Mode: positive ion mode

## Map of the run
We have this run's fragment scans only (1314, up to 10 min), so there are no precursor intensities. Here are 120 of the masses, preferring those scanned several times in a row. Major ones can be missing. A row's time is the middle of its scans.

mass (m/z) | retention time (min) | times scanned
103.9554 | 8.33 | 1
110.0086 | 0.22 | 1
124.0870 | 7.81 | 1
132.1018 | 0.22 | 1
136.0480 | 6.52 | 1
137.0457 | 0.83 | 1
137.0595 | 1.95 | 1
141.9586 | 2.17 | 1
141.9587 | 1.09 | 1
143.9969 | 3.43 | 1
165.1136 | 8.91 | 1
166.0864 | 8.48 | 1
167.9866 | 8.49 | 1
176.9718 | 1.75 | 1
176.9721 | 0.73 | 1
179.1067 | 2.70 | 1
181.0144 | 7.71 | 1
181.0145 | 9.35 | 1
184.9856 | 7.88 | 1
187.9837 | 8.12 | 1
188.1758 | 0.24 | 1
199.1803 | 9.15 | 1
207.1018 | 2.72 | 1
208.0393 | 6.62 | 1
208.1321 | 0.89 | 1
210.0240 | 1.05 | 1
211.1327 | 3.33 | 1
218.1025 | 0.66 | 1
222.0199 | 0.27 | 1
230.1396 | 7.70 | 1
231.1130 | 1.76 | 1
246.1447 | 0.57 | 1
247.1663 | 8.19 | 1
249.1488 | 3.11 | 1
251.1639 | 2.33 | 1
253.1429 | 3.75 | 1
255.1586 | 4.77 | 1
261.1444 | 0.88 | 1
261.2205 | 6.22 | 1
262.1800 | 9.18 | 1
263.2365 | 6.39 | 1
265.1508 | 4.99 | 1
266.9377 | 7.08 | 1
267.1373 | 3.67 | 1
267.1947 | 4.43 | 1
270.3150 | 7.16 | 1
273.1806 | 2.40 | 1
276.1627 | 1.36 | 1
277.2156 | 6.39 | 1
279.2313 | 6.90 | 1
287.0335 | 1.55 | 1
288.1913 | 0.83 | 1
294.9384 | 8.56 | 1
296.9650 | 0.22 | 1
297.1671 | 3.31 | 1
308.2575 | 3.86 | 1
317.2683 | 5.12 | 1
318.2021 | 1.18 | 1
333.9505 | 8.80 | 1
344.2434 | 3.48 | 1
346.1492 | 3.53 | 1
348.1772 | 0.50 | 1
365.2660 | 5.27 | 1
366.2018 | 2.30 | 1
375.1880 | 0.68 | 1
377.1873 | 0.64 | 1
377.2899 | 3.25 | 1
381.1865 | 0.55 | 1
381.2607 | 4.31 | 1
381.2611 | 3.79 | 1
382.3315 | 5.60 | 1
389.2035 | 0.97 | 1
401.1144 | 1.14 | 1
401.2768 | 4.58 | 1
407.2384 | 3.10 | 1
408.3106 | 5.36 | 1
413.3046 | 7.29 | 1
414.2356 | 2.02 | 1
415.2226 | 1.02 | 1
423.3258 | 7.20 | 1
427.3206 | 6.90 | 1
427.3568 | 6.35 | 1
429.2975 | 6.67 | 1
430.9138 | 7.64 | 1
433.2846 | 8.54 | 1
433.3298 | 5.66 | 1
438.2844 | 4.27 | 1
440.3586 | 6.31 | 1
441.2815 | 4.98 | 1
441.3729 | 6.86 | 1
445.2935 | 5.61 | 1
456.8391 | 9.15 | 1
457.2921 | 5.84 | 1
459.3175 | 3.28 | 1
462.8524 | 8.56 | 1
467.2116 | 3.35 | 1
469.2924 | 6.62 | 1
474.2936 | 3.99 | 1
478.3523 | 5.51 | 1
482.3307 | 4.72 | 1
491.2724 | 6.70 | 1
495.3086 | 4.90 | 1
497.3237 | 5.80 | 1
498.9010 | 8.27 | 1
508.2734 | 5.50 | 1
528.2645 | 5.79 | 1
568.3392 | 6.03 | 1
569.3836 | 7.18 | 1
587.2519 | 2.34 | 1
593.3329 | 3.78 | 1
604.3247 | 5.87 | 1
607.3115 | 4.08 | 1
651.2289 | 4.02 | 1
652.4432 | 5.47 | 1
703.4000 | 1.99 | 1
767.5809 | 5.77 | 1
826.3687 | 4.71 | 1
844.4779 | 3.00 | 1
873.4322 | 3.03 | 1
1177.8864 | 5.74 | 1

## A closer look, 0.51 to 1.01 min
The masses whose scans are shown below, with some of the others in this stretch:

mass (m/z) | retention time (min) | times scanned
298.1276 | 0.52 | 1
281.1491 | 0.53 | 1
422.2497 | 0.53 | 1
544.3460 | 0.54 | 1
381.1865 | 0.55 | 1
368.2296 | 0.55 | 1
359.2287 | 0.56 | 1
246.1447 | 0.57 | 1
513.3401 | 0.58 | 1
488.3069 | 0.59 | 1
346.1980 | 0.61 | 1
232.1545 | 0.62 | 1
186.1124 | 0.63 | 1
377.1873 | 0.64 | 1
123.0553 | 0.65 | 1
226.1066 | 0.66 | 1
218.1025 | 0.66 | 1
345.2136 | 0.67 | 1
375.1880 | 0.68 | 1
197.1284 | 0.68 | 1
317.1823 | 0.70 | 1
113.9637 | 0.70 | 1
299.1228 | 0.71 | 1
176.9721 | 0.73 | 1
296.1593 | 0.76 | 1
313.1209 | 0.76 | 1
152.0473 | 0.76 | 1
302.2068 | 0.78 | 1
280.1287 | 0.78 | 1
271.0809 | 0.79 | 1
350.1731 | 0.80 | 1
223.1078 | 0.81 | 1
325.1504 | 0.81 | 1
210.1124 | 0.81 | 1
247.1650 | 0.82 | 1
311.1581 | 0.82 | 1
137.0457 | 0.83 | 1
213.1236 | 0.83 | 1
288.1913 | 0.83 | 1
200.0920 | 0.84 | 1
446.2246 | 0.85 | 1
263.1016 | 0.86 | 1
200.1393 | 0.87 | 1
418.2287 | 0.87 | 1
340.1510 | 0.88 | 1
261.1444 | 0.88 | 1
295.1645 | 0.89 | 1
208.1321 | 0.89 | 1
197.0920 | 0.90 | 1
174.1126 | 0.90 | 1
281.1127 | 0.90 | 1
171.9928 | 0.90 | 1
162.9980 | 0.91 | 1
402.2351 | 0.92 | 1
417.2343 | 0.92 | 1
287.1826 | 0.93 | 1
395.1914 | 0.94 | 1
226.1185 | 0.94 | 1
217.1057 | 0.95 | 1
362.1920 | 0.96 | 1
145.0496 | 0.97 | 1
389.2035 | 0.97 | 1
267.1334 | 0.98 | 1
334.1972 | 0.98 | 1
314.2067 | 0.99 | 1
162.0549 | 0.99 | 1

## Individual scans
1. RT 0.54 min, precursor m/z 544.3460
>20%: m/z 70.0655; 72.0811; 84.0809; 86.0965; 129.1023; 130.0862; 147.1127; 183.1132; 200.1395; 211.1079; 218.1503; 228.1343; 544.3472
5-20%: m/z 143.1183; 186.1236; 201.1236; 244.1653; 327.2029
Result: Small ions: 147.1127 C6H15N2O2+, 143.1183 C7H15N2O+, 129.1023 C6H13N2O+, 86.0965 C5H12N+, 84.0809 C5H10N+, 72.0811 C4H10N+, 70.0655 C4H8N+. Often a marker: 86.0965 (leucine or isoleucine immonium), 84.0809 (lysine or pipecolate immonium), 70.0655 (proline immonium); isomers are possible.

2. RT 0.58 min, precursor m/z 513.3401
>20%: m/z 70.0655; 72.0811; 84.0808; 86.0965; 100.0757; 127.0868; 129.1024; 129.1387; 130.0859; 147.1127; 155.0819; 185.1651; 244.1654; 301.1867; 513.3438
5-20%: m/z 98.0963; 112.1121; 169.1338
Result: Small ions: 169.1338 C9H17N2O+, 155.0819 C7H11N2O2+, 147.1127 C6H15N2O2+, 129.1387 C7H17N2+, 129.1024 C6H13N2O+, 127.0868 C6H11N2O+, 112.1121 C7H14N+, 98.0963 C6H12N+, 86.0965 C5H12N+, 84.0808 C5H10N+, 72.0811 C4H10N+, 70.0655 C4H8N+. Often a marker: 86.0965 (leucine or isoleucine immonium), 84.0808 (lysine or pipecolate immonium), 70.0655 (proline immonium); isomers are possible.

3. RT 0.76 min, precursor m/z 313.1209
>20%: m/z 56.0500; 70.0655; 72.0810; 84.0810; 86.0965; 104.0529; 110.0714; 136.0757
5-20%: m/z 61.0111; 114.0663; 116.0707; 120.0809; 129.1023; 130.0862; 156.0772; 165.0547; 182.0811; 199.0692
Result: C14H21N2O4S+; most likely C14H20N2O4S as [M+H]+. No structure assigned. Likely class: Carboxylic acids and derivatives.
Chance of each structure for C14H20N2O4S [M+H]+: Methionyl-tyrosine, CSCCC(N)C(=O)NC(Cc1ccc(O)cc1)C(=O)O, p=49%; Tyr-Met, CSCCC(NC(=O)C(N)Cc1ccc(O)cc1)C(=O)O, p=4%; not listed, p=47%
Peak formulas, by exact mass: 182.0811 C9H12NO3+; 165.0547 C9H9O3+; 136.0757 C8H10NO+; 130.0862 C6H12NO2+; 129.1023 C6H13N2O+; 120.0809 C8H10N+; 116.0707 C5H10NO2+; 104.0529 C4H10NS+; 86.0965 C5H12N+; 84.0810 C5H10N+; 72.0810 C4H10N+; 70.0655 C4H8N+; 61.0111 C2H5S+; 56.0500 C3H6N+

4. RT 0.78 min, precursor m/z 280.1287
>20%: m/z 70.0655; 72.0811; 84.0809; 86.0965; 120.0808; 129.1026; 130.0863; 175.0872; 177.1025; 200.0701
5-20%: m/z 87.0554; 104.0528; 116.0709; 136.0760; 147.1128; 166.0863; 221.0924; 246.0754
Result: [M+H]+ of C13H17N3O4; a weak lead is asparaginyl-phenylalanine, NC(=O)CC(N)C(=O)NC(Cc1ccccc1)C(=O)O or something close to it.
Peak formulas, by exact mass: 221.0924 C11H13N2O3+ loss of C2H5NO; 200.0701 C12H10NO2+; 177.1025 C10H13N2O+; 175.0872 C10H11N2O+; 166.0863 C9H12NO2+; 136.0760 C8H10NO+; 130.0863 C6H12NO2+; 129.1026 C6H13N2O+; 120.0808 C8H10N+; 116.0709 C5H10NO2+; 87.0554 C3H7N2O+; 86.0965 C5H12N+; 84.0809 C5H10N+; 72.0811 C4H10N+; 70.0655 C4H8N+

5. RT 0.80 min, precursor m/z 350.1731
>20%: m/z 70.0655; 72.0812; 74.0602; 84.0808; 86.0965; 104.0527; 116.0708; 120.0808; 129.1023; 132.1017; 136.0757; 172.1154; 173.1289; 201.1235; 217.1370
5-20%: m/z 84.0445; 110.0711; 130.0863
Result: Small ions: 136.0757 C8H10NO+, 130.0863 C6H12NO2+, 129.1023 C6H13N2O+, 120.0808 C8H10N+, 116.0708 C5H10NO2+, 110.0711 C5H8N3+, 86.0965 C5H12N+, 84.0808 C5H10N+, 84.0445 C4H6NO+, 74.0602 C3H8NO+, 72.0812 C4H10N+, 70.0655 C4H8N+. Often a marker: 136.0757 (tyrosine immonium), 120.0808 (phenylalanine immonium), 86.0965 (leucine or isoleucine immonium); isomers are possible. Tentative formulas, best first: C14H28N3O5S+ 0.11.

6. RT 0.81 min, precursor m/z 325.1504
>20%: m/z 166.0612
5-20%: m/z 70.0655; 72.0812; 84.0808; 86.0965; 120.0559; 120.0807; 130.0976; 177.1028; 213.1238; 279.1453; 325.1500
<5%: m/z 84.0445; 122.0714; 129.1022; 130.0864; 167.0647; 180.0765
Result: Best ion formula, uncertain: C14H21N4O5+. Likely class: Carboxylic acids and derivatives.
Peak formulas, by exact mass: 325.1500 C14H21N4O5+ precursor; 279.1453 C13H19N4O3+ loss of CH2O2; 213.1238 C10H17N2O3+; 180.0765 C8H10N3O2+; 177.1028 C10H13N2O+; 166.0612 C7H8N3O2+; 130.0976 C5H12N3O+; 129.1022 C6H13N2O+; 122.0714 C6H8N3+; 120.0807 C8H10N+; 120.0559 C6H6N3+; 86.0965 C5H12N+; 84.0808 C5H10N+; 84.0445 C4H6NO+; 72.0812 C4H10N+; 70.0655 C4H8N+

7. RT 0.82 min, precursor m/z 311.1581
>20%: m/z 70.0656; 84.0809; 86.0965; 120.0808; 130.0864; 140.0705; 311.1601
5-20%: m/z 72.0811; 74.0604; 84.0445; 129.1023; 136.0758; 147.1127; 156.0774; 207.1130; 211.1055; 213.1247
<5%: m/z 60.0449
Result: Best ion formula, uncertain: C15H23N2O5+.
Peak formulas, by exact mass: 311.1601 C15H23N2O5+ precursor; 207.1130 C11H15N2O2+; 147.1127 C6H15N2O2+; 140.0705 C7H10NO2+; 136.0758 C8H10NO+; 130.0864 C6H12NO2+; 129.1023 C6H13N2O+; 120.0808 C8H10N+; 86.0965 C5H12N+; 84.0809 C5H10N+; 84.0445 C4H6NO+; 74.0604 C3H8NO+; 72.0811 C4H10N+; 70.0656 C4H8N+; 60.0449 C2H6NO+

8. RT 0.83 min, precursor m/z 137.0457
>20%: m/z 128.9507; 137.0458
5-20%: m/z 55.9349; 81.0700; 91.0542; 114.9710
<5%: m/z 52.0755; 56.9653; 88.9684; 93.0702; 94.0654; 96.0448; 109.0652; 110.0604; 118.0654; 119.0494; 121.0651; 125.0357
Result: Best ion formula, uncertain: C5H5N4O+. A better scan would help confirm this.

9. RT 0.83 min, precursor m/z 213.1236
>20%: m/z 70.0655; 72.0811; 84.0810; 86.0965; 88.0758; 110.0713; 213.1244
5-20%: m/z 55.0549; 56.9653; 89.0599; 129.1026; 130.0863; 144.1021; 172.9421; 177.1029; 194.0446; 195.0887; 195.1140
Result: C10H17N2O3+; most likely C10H16N2O3 as [M+H]+. No structure assigned.
Chance of each structure for C10H16N2O3 [M+H]+: Pro-Pro, O=C(O)C1CCCN1C(=O)C1CCCN1, p=20%; not listed, p=80%
Peak formulas, by exact mass: 213.1244 C10H17N2O3+ precursor; 177.1029 C10H13N2O+ loss of 2 H2O; 144.1021 C7H14NO2+ loss of C3H3NO; 130.0863 C6H12NO2+ loss of C4H5NO; 129.1026 C6H13N2O+ loss of C4H4O2; 89.0599 C4H9O2+; 88.0758 C4H10NO+; 86.0965 C5H12N+; 84.0810 C5H10N+; 72.0811 C4H10N+; 70.0655 C4H8N+; 55.0549 C4H7+

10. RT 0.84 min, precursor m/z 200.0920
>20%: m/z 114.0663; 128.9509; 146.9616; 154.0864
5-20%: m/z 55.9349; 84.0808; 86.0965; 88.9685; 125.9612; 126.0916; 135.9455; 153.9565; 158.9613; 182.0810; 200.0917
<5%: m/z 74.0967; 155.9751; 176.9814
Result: The ion is C9H14NO4+. A better scan would help confirm this.

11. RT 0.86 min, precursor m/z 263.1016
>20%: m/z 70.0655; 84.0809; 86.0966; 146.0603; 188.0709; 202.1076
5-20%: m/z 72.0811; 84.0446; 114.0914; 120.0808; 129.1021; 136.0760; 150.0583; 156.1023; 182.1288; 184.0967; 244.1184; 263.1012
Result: Elutes with scan 4, and the two masses fit one molecule, C13H17N3O4, as [M+H]+ there and [M+H-NH3]+ here. So this ion is probably C13H15N2O4+.

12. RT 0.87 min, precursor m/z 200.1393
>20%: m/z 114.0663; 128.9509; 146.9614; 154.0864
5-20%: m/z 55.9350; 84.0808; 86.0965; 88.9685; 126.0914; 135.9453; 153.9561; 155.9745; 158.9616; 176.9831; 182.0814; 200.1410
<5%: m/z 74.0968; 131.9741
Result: Best ion formula, uncertain: C9H18N3O2+. May be an in-source fragment.
Peak formulas, by exact mass: 200.1410 C9H18N3O2+ precursor; 154.0864 C8H12NO2+ loss of CH6N2; 126.0914 C7H12NO+ loss of C2H6N2O; 114.0663 C4H8N3O+ loss of C5H10O; 86.0965 C5H12N+; 84.0808 C5H10N+; 74.0968 C4H12N+

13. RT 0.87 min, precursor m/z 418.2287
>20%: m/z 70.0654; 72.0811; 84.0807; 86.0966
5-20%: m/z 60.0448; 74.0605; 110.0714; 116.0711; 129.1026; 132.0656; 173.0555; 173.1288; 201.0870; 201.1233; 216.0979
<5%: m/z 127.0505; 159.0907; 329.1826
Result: Best ion formula, uncertain: C17H32N5O7+. Another ion of the same compound would help confirm this.
Peak formulas, by exact mass: 329.1826 C14H25N4O5+ loss of C3H7NO2; 216.0979 C8H14N3O4+; 201.1233 C9H17N2O3+; 201.0870 C8H13N2O4+; 173.1288 C8H17N2O2+; 173.0555 C6H9N2O4+; 132.0656 C5H10NO3+; 129.1026 C6H13N2O+; 127.0505 C5H7N2O2+; 116.0711 C5H10NO2+; 110.0714 C5H8N3+; 86.0966 C5H12N+; 84.0807 C5H10N+; 74.0605 C3H8NO+; 72.0811 C4H10N+; 70.0654 C4H8N+; 60.0448 C2H6NO+

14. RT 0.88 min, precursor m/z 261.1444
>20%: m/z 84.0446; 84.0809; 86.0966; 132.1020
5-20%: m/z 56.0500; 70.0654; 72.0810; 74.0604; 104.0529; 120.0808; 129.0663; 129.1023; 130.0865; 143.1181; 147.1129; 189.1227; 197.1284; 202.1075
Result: C11H21N2O5+; most likely C11H20N2O5 as [M+H]+. No structure assigned. A better scan would help confirm this.
Chance of each structure for C11H20N2O5 [M+H]+: Glu-Leu, CC(C)CC(NC(=O)C(N)CCC(=O)O)C(=O)O, p=17%; glutamylisoleucine, CCC(C)C(NC(=O)C(N)CCC(=O)O)C(=O)O, p=9%; not listed, p=74%
Peak formulas, by exact mass: 202.1075 C9H16NO4+ loss of C2H5NO; 197.1284 C10H17N2O2+ loss of CH2O2 + H2O; 189.1227 C8H17N2O3+ loss of C3H4O2; 147.1129 C6H15N2O2+; 143.1181 C7H15N2O+; 132.1020 C6H14NO2+; 130.0865 C6H12NO2+; 129.1023 C6H13N2O+; 129.0663 C5H9N2O2+; 120.0808 C8H10N+; 86.0966 C5H12N+; 84.0809 C5H10N+; 84.0446 C4H6NO+; 74.0604 C3H8NO+; 72.0810 C4H10N+; 70.0654 C4H8N+; 56.0500 C3H6N+

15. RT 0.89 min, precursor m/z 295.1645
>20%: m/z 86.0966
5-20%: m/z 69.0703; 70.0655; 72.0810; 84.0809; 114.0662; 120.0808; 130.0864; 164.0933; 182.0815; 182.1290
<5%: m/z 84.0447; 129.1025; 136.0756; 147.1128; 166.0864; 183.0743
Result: C15H23N2O4+; most likely C15H22N2O4 as [M+H]+. No structure assigned.
Chance of each structure for C15H22N2O4 [M+H]+: Ile-Tyr, CCC(C)C(N)C(=O)NC(Cc1ccc(O)cc1)C(=O)O, p=27%; H-Leu-Tyr-OH, CC(C)CC(N)C(=O)NC(Cc1ccc(O)cc1)C(=O)O, p=11%; not listed, p=62%
Peak formulas, by exact mass: 182.0815 C9H12NO3+; 147.1128 C6H15N2O2+; 136.0756 C8H10NO+; 130.0864 C6H12NO2+; 129.1025 C6H13N2O+; 120.0808 C8H10N+; 86.0966 C5H12N+; 84.0809 C5H10N+; 72.0810 C4H10N+; 70.0655 C4H8N+; 69.0703 C5H9+

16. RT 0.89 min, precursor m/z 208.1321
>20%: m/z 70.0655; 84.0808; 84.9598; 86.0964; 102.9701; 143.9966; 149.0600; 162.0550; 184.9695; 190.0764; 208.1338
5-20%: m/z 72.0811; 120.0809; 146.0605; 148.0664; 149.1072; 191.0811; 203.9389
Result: Best ion formula, uncertain: C12H18NO2+. Much of the strong signal is not assigned to this ion.

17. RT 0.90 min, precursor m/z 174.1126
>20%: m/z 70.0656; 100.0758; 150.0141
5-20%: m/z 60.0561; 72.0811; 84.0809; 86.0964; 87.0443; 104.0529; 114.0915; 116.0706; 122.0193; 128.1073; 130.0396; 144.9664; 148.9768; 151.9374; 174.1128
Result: C8H16NO3+; most likely C8H15NO3 as [M+H]+. No structure assigned.
Peak formulas, by exact mass: 174.1128 C8H16NO3+ precursor; 128.1073 C7H14NO+ loss of CH2O2; 116.0706 C5H10NO2+ loss of C3H6O; 114.0915 C6H12NO+ loss of C2H4O2; 100.0758 C5H10NO+ loss of C3H6O2; 87.0443 C4H7O2+ loss of C4H9NO; 86.0964 C5H12N+ loss of C3H4O3; 84.0809 C5H10N+ loss of C3H6O3; 72.0811 C4H10N+; 70.0656 C4H8N+

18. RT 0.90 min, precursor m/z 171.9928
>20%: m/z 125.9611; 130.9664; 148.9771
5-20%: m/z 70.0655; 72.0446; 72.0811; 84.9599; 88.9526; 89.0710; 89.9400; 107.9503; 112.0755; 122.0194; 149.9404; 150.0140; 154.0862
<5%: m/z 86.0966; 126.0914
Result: Likely inorganic or metal-containing ion.

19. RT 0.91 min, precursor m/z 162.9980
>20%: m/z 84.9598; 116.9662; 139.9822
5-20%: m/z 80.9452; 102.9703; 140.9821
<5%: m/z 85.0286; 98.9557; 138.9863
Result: Likely inorganic or metal-containing ion.

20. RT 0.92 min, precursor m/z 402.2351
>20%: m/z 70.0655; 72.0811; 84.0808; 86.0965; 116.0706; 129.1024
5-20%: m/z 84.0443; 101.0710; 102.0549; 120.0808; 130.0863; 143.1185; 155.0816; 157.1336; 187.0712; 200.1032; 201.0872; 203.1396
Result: Best ion formula, uncertain: C17H32N5O6+. Another ion of the same compound would help confirm this.
Peak formulas, by exact mass: 203.1396 C9H19N2O3+; 201.0872 C8H13N2O4+; 200.1032 C8H14N3O3+; 187.0712 C7H11N2O4+; 157.1336 C8H17N2O+; 155.0816 C7H11N2O2+; 143.1185 C7H15N2O+; 130.0863 C6H12NO2+; 129.1024 C6H13N2O+; 120.0808 C8H10N+; 116.0706 C5H10NO2+; 102.0549 C4H8NO2+; 101.0710 C4H9N2O+; 86.0965 C5H12N+; 84.0808 C5H10N+; 84.0443 C4H6NO+; 72.0811 C4H10N+; 70.0655 C4H8N+

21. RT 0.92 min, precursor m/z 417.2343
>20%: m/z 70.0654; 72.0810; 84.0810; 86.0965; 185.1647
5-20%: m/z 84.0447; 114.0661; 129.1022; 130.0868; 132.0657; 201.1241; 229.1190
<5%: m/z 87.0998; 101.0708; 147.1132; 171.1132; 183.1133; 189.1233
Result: C18H33N4O7+; most likely C18H32N4O7 as [M+H]+. No structure assigned.
Peak formulas, by exact mass: 229.1190 C10H17N2O4+; 201.1241 C9H17N2O3+; 185.1647 C10H21N2O+; 171.1132 C8H15N2O2+; 147.1132 C6H15N2O2+; 132.0657 C5H10NO3+; 130.0868 C6H12NO2+; 129.1022 C6H13N2O+; 114.0661 C4H8N3O+; 101.0708 C4H9N2O+; 86.0965 C5H12N+; 84.0810 C5H10N+; 84.0447 C4H6NO+; 72.0810 C4H10N+; 70.0654 C4H8N+

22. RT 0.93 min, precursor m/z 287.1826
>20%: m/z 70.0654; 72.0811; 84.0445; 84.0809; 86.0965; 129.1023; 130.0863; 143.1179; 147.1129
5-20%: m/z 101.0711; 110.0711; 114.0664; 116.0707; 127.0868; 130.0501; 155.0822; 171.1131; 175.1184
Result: Small ions: 143.1179 C7H15N2O+, 129.1023 C6H13N2O+, 127.0868 C6H11N2O+, 110.0711 C5H8N3+, 101.0711 C4H9N2O+, 86.0965 C5H12N+, 84.0809 C5H10N+, 84.0445 C4H6NO+, 72.0811 C4H10N+, 70.0654 C4H8N+. Often a marker: 86.0965 (leucine or isoleucine immonium), 84.0809 (lysine or pipecolate immonium), 84.0445 (glutamate or glutamine fragment); isomers are possible. Tentative formulas, best first: C11H23N6O3+ 0.14. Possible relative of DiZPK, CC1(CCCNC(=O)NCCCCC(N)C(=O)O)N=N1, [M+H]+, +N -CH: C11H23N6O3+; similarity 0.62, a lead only.

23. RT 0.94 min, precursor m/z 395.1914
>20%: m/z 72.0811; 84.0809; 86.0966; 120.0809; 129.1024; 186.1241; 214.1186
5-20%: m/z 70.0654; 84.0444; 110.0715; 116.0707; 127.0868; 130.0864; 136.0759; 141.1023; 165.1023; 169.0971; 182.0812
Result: C18H27N4O6+; most likely C18H26N4O6 as [M+H]+. No structure assigned. A better scan would help confirm this.
Chance of each structure for C18H26N4O6 [M+H]+: Val-Asn-Tyr, CC(C)C(N)C(=O)NC(CC(N)=O)C(=O)NC(Cc1ccc(O)cc1)C(=O)O, p=23%; not listed, p=77%
Peak formulas, by exact mass: 214.1186 C9H16N3O3+; 186.1241 C8H16N3O2+; 182.0812 C9H12NO3+; 169.0971 C8H13N2O2+; 165.1023 C9H13N2O+; 141.1023 C7H13N2O+; 136.0759 C8H10NO+; 130.0864 C6H12NO2+; 129.1024 C6H13N2O+; 127.0868 C6H11N2O+; 120.0809 C8H10N+; 116.0707 C5H10NO2+; 110.0715 C5H8N3+; 86.0966 C5H12N+; 84.0809 C5H10N+; 84.0444 C4H6NO+; 72.0811 C4H10N+; 70.0654 C4H8N+

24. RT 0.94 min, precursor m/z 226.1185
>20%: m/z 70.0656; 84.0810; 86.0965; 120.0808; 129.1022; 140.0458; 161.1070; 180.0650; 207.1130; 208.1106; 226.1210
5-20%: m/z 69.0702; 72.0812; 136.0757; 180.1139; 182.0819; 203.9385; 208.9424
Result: Best ion formula, uncertain: C10H16N3O3+. Another ion of the same compound would help confirm this.
Peak formulas, by exact mass: 226.1210 C10H16N3O3+ precursor; 182.0819 C9H12NO3+ loss of CH4N2; 180.1139 C9H14N3O+ loss of CH2O2; 180.0650 C9H10NO3+ loss of CH6N2; 140.0458 C5H6N3O2+ loss of C5H10O; 136.0757 C8H10NO+ loss of C2H6N2O2; 129.1022 C6H13N2O+ loss of C4H3NO2; 120.0808 C8H10N+; 86.0965 C5H12N+; 84.0810 C5H10N+; 72.0812 C4H10N+; 70.0656 C4H8N+; 69.0702 C5H9+

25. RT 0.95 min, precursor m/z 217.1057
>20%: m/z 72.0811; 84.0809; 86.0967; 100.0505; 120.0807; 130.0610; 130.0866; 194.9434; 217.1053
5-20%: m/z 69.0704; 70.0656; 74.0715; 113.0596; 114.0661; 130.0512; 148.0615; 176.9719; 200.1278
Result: Small ions: 120.0807 C8H10N+, 114.0661 C4H8N3O+, 100.0505 C3H6N3O+, 86.0967 C5H12N+, 84.0809 C5H10N+, 74.0715 C2H8N3+, 72.0811 C4H10N+, 70.0656 C4H8N+, 69.0704 C5H9+. Often a marker: 120.0807 (phenylalanine immonium), 86.0967 (leucine or isoleucine immonium), 84.0809 (lysine or pipecolate immonium); isomers are possible.

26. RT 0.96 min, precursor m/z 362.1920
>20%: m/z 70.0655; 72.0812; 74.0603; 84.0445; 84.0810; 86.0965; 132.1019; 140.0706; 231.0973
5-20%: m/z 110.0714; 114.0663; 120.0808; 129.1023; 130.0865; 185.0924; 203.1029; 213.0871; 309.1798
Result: C15H28N3O7+; most likely C15H27N3O7 as [M+H]+. No structure assigned.
Peak formulas, by exact mass: 231.0973 C9H15N2O5+; 213.0871 C9H13N2O4+; 203.1029 C8H15N2O4+; 185.0924 C8H13N2O3+; 140.0706 C7H10NO2+; 132.1019 C6H14NO2+; 130.0865 C6H12NO2+; 129.1023 C6H13N2O+; 120.0808 C8H10N+; 114.0663 C4H8N3O+; 110.0714 C5H8N3+; 86.0965 C5H12N+; 84.0810 C5H10N+; 84.0445 C4H6NO+; 74.0603 C3H8NO+; 72.0812 C4H10N+; 70.0655 C4H8N+

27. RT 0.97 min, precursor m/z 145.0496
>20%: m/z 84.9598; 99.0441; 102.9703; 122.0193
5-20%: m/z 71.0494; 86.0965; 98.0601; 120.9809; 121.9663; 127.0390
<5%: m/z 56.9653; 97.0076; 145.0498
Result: Neutral losses: CH2O2 to 99.0441. Small ions: 127.0390 C6H7O3+, 99.0441 C5H7O2+, 71.0494 C4H7O+.

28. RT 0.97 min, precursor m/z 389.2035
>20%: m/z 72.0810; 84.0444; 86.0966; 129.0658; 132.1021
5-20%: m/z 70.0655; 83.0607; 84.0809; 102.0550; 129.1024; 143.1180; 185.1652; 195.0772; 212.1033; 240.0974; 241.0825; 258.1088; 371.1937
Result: C16H29N4O7+; most likely C16H28N4O7 as [M+H]+. No structure assigned.
Chance of each structure for C16H28N4O7 [M+H]+: Gln-Glu-Ile, CCC(C)C(NC(=O)C(CCC(=O)O)NC(=O)C(N)CCC(N)=O)C(=O)O, p=6%; Glu-Gln-Ile, CCC(C)C(NC(=O)C(CCC(N)=O)NC(=O)C(N)CCC(=O)O)C(=O)O, p=4%; not listed, p=90%
Peak formulas, by exact mass: 371.1937 C16H27N4O6+ loss of H2O; 258.1088 C10H16N3O5+; 241.0825 C10H13N2O5+; 240.0974 C10H14N3O4+; 212.1033 C9H14N3O3+; 195.0772 C9H11N2O3+; 185.1652 C10H21N2O+; 143.1180 C7H15N2O+; 132.1021 C6H14NO2+; 129.1024 C6H13N2O+; 129.0658 C5H9N2O2+; 102.0550 C4H8NO2+; 86.0966 C5H12N+; 84.0809 C5H10N+; 84.0444 C4H6NO+; 83.0607 C4H7N2+; 72.0810 C4H10N+; 70.0655 C4H8N+

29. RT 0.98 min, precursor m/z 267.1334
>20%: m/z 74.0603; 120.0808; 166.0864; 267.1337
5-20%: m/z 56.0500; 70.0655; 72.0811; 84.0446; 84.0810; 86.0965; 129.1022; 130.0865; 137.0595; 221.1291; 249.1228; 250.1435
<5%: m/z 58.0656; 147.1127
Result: C13H18N2O4, seen as [M+H]+. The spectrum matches H-Thr-Phe-OH, c1ccccc1CC(NC(=O)C(N)C(C)O)C(=O)O (MSI level 2).
Peak formulas, by exact mass: 267.1337 C13H19N2O4+ precursor; 249.1228 C13H17N2O3+ loss of H2O; 221.1291 C12H17N2O2+ loss of CH2O2; 166.0864 C9H12NO2+ (piece *NC(Cc1ccccc1)C(=O)O); 147.1127 C6H15N2O2+; 137.0595 C8H9O2+; 130.0865 C6H12NO2+; 129.1022 C6H13N2O+; 120.0808 C8H10N+ phenylalanine immonium; 86.0965 C5H12N+; 84.0810 C5H10N+; 84.0446 C4H6NO+; 74.0603 C3H8NO+; 72.0811 C4H10N+; 70.0655 C4H8N+; 58.0656 C3H8N+; 56.0500 C3H6N+

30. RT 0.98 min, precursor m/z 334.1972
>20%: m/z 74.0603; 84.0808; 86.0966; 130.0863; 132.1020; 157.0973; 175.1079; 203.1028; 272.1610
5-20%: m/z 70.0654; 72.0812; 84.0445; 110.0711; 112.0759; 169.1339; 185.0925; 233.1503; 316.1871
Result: [M+H]+ of C14H27N3O6; a weak lead is Thr-Thr-Leu, CC(C)CC(NC(=O)C(NC(=O)C(N)C(C)O)C(C)O)C(=O)O or something close to it.
Chance of each structure for C14H27N3O6 [M+H]+: Thr-Thr-Leu, CC(C)CC(NC(=O)C(NC(=O)C(N)C(C)O)C(C)O)C(=O)O, p=15%; Thr-Thr-Ile, CCC(C)C(NC(=O)C(NC(=O)C(N)C(C)O)C(C)O)C(=O)O, p=11%; not listed, p=74%
Peak formulas, by exact mass: 316.1871 C14H26N3O5+ loss of H2O; 272.1610 C12H22N3O4+ loss of C2H6O2; 233.1503 C10H21N2O4+; 203.1028 C8H15N2O4+; 185.0925 C8H13N2O3+; 175.1079 C7H15N2O3+; 169.1339 C9H17N2O+; 157.0973 C7H13N2O2+; 132.1020 C6H14NO2+; 130.0863 C6H12NO2+; 112.0759 C6H10NO+; 110.0711 C5H8N3+; 86.0966 C5H12N+; 84.0808 C5H10N+; 84.0445 C4H6NO+; 74.0603 C3H8NO+; 72.0812 C4H10N+; 70.0654 C4H8N+

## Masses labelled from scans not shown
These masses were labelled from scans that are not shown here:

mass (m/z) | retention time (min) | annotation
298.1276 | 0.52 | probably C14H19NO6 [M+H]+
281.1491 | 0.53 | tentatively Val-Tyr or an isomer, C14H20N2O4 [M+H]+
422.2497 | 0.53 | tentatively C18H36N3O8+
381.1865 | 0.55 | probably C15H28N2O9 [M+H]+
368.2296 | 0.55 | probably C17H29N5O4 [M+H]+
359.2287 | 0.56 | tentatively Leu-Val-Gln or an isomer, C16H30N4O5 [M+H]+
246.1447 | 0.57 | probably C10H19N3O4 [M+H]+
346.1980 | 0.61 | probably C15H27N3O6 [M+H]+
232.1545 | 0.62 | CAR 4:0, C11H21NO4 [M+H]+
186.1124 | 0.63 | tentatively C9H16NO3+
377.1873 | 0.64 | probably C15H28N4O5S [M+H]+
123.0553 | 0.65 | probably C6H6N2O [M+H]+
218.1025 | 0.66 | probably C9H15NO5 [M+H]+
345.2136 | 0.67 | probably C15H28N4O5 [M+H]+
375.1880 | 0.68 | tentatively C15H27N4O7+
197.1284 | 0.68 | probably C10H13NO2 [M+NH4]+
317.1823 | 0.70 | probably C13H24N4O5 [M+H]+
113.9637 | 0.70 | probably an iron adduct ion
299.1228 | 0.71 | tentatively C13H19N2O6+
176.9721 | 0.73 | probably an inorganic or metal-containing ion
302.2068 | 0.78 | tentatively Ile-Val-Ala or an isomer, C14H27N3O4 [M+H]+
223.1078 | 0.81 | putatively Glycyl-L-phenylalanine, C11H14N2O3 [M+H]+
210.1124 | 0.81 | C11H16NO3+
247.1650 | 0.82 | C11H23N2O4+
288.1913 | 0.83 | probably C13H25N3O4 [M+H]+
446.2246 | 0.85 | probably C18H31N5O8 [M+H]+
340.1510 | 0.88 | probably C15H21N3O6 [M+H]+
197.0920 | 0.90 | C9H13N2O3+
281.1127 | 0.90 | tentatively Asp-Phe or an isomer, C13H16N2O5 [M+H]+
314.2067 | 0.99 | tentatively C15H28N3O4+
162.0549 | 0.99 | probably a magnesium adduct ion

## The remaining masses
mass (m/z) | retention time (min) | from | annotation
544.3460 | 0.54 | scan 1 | unlabelled
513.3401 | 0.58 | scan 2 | unlabelled
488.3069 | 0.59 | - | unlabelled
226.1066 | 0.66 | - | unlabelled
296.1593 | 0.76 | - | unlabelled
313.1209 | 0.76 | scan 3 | probably C14H20N2O4S [M+H]+
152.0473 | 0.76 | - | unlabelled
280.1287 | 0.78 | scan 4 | tentatively asparaginyl-phenylalanine or an isomer, C13H17N3O4 [M+H]+
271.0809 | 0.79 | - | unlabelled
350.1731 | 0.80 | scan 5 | unlabelled
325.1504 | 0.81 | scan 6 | tentatively C14H21N4O5+
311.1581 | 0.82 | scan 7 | tentatively C15H23N2O5+
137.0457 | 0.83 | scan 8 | tentatively C5H5N4O+
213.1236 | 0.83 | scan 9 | probably C10H16N2O3 [M+H]+
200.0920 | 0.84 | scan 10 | probably C9H14NO4+
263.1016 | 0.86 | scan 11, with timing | probably [M+H-NH3]+ of the molecule that gives 280.1287 (tentatively asparaginyl-phenylalanine or an isomer)
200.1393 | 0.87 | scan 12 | tentatively C9H18N3O2+
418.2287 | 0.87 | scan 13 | tentatively C17H32N5O7+
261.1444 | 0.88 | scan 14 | probably C11H20N2O5 [M+H]+
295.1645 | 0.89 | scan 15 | probably C15H22N2O4 [M+H]+
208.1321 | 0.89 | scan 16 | tentatively C12H18NO2+ (the spectrum may be mixed)
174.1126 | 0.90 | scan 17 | probably C8H15NO3 [M+H]+
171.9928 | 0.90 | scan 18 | probably an inorganic or metal-containing ion
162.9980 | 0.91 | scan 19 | probably an inorganic or metal-containing ion
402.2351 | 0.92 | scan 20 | tentatively C17H32N5O6+
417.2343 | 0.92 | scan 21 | probably C18H32N4O7 [M+H]+
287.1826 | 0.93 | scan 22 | unlabelled
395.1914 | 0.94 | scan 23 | probably C18H26N4O6 [M+H]+
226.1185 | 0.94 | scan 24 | tentatively C10H16N3O3+
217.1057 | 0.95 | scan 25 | unlabelled
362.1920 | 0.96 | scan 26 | probably C15H27N3O7 [M+H]+
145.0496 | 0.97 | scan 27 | unlabelled
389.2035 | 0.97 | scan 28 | probably C16H28N4O7 [M+H]+
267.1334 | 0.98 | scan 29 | putatively H-Thr-Phe-OH, C13H18N2O4 [M+H]+
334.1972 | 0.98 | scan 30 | tentatively Thr-Thr-Leu or an isomer, C14H27N3O6 [M+H]+

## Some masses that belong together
- At 0.78 min, 2 masses probably come from one molecule, tentatively asparaginyl-phenylalanine or an isomer (C13H17N3O4): 280.1287 [M+H]+ and 263.1016 [M+H-NH3]+.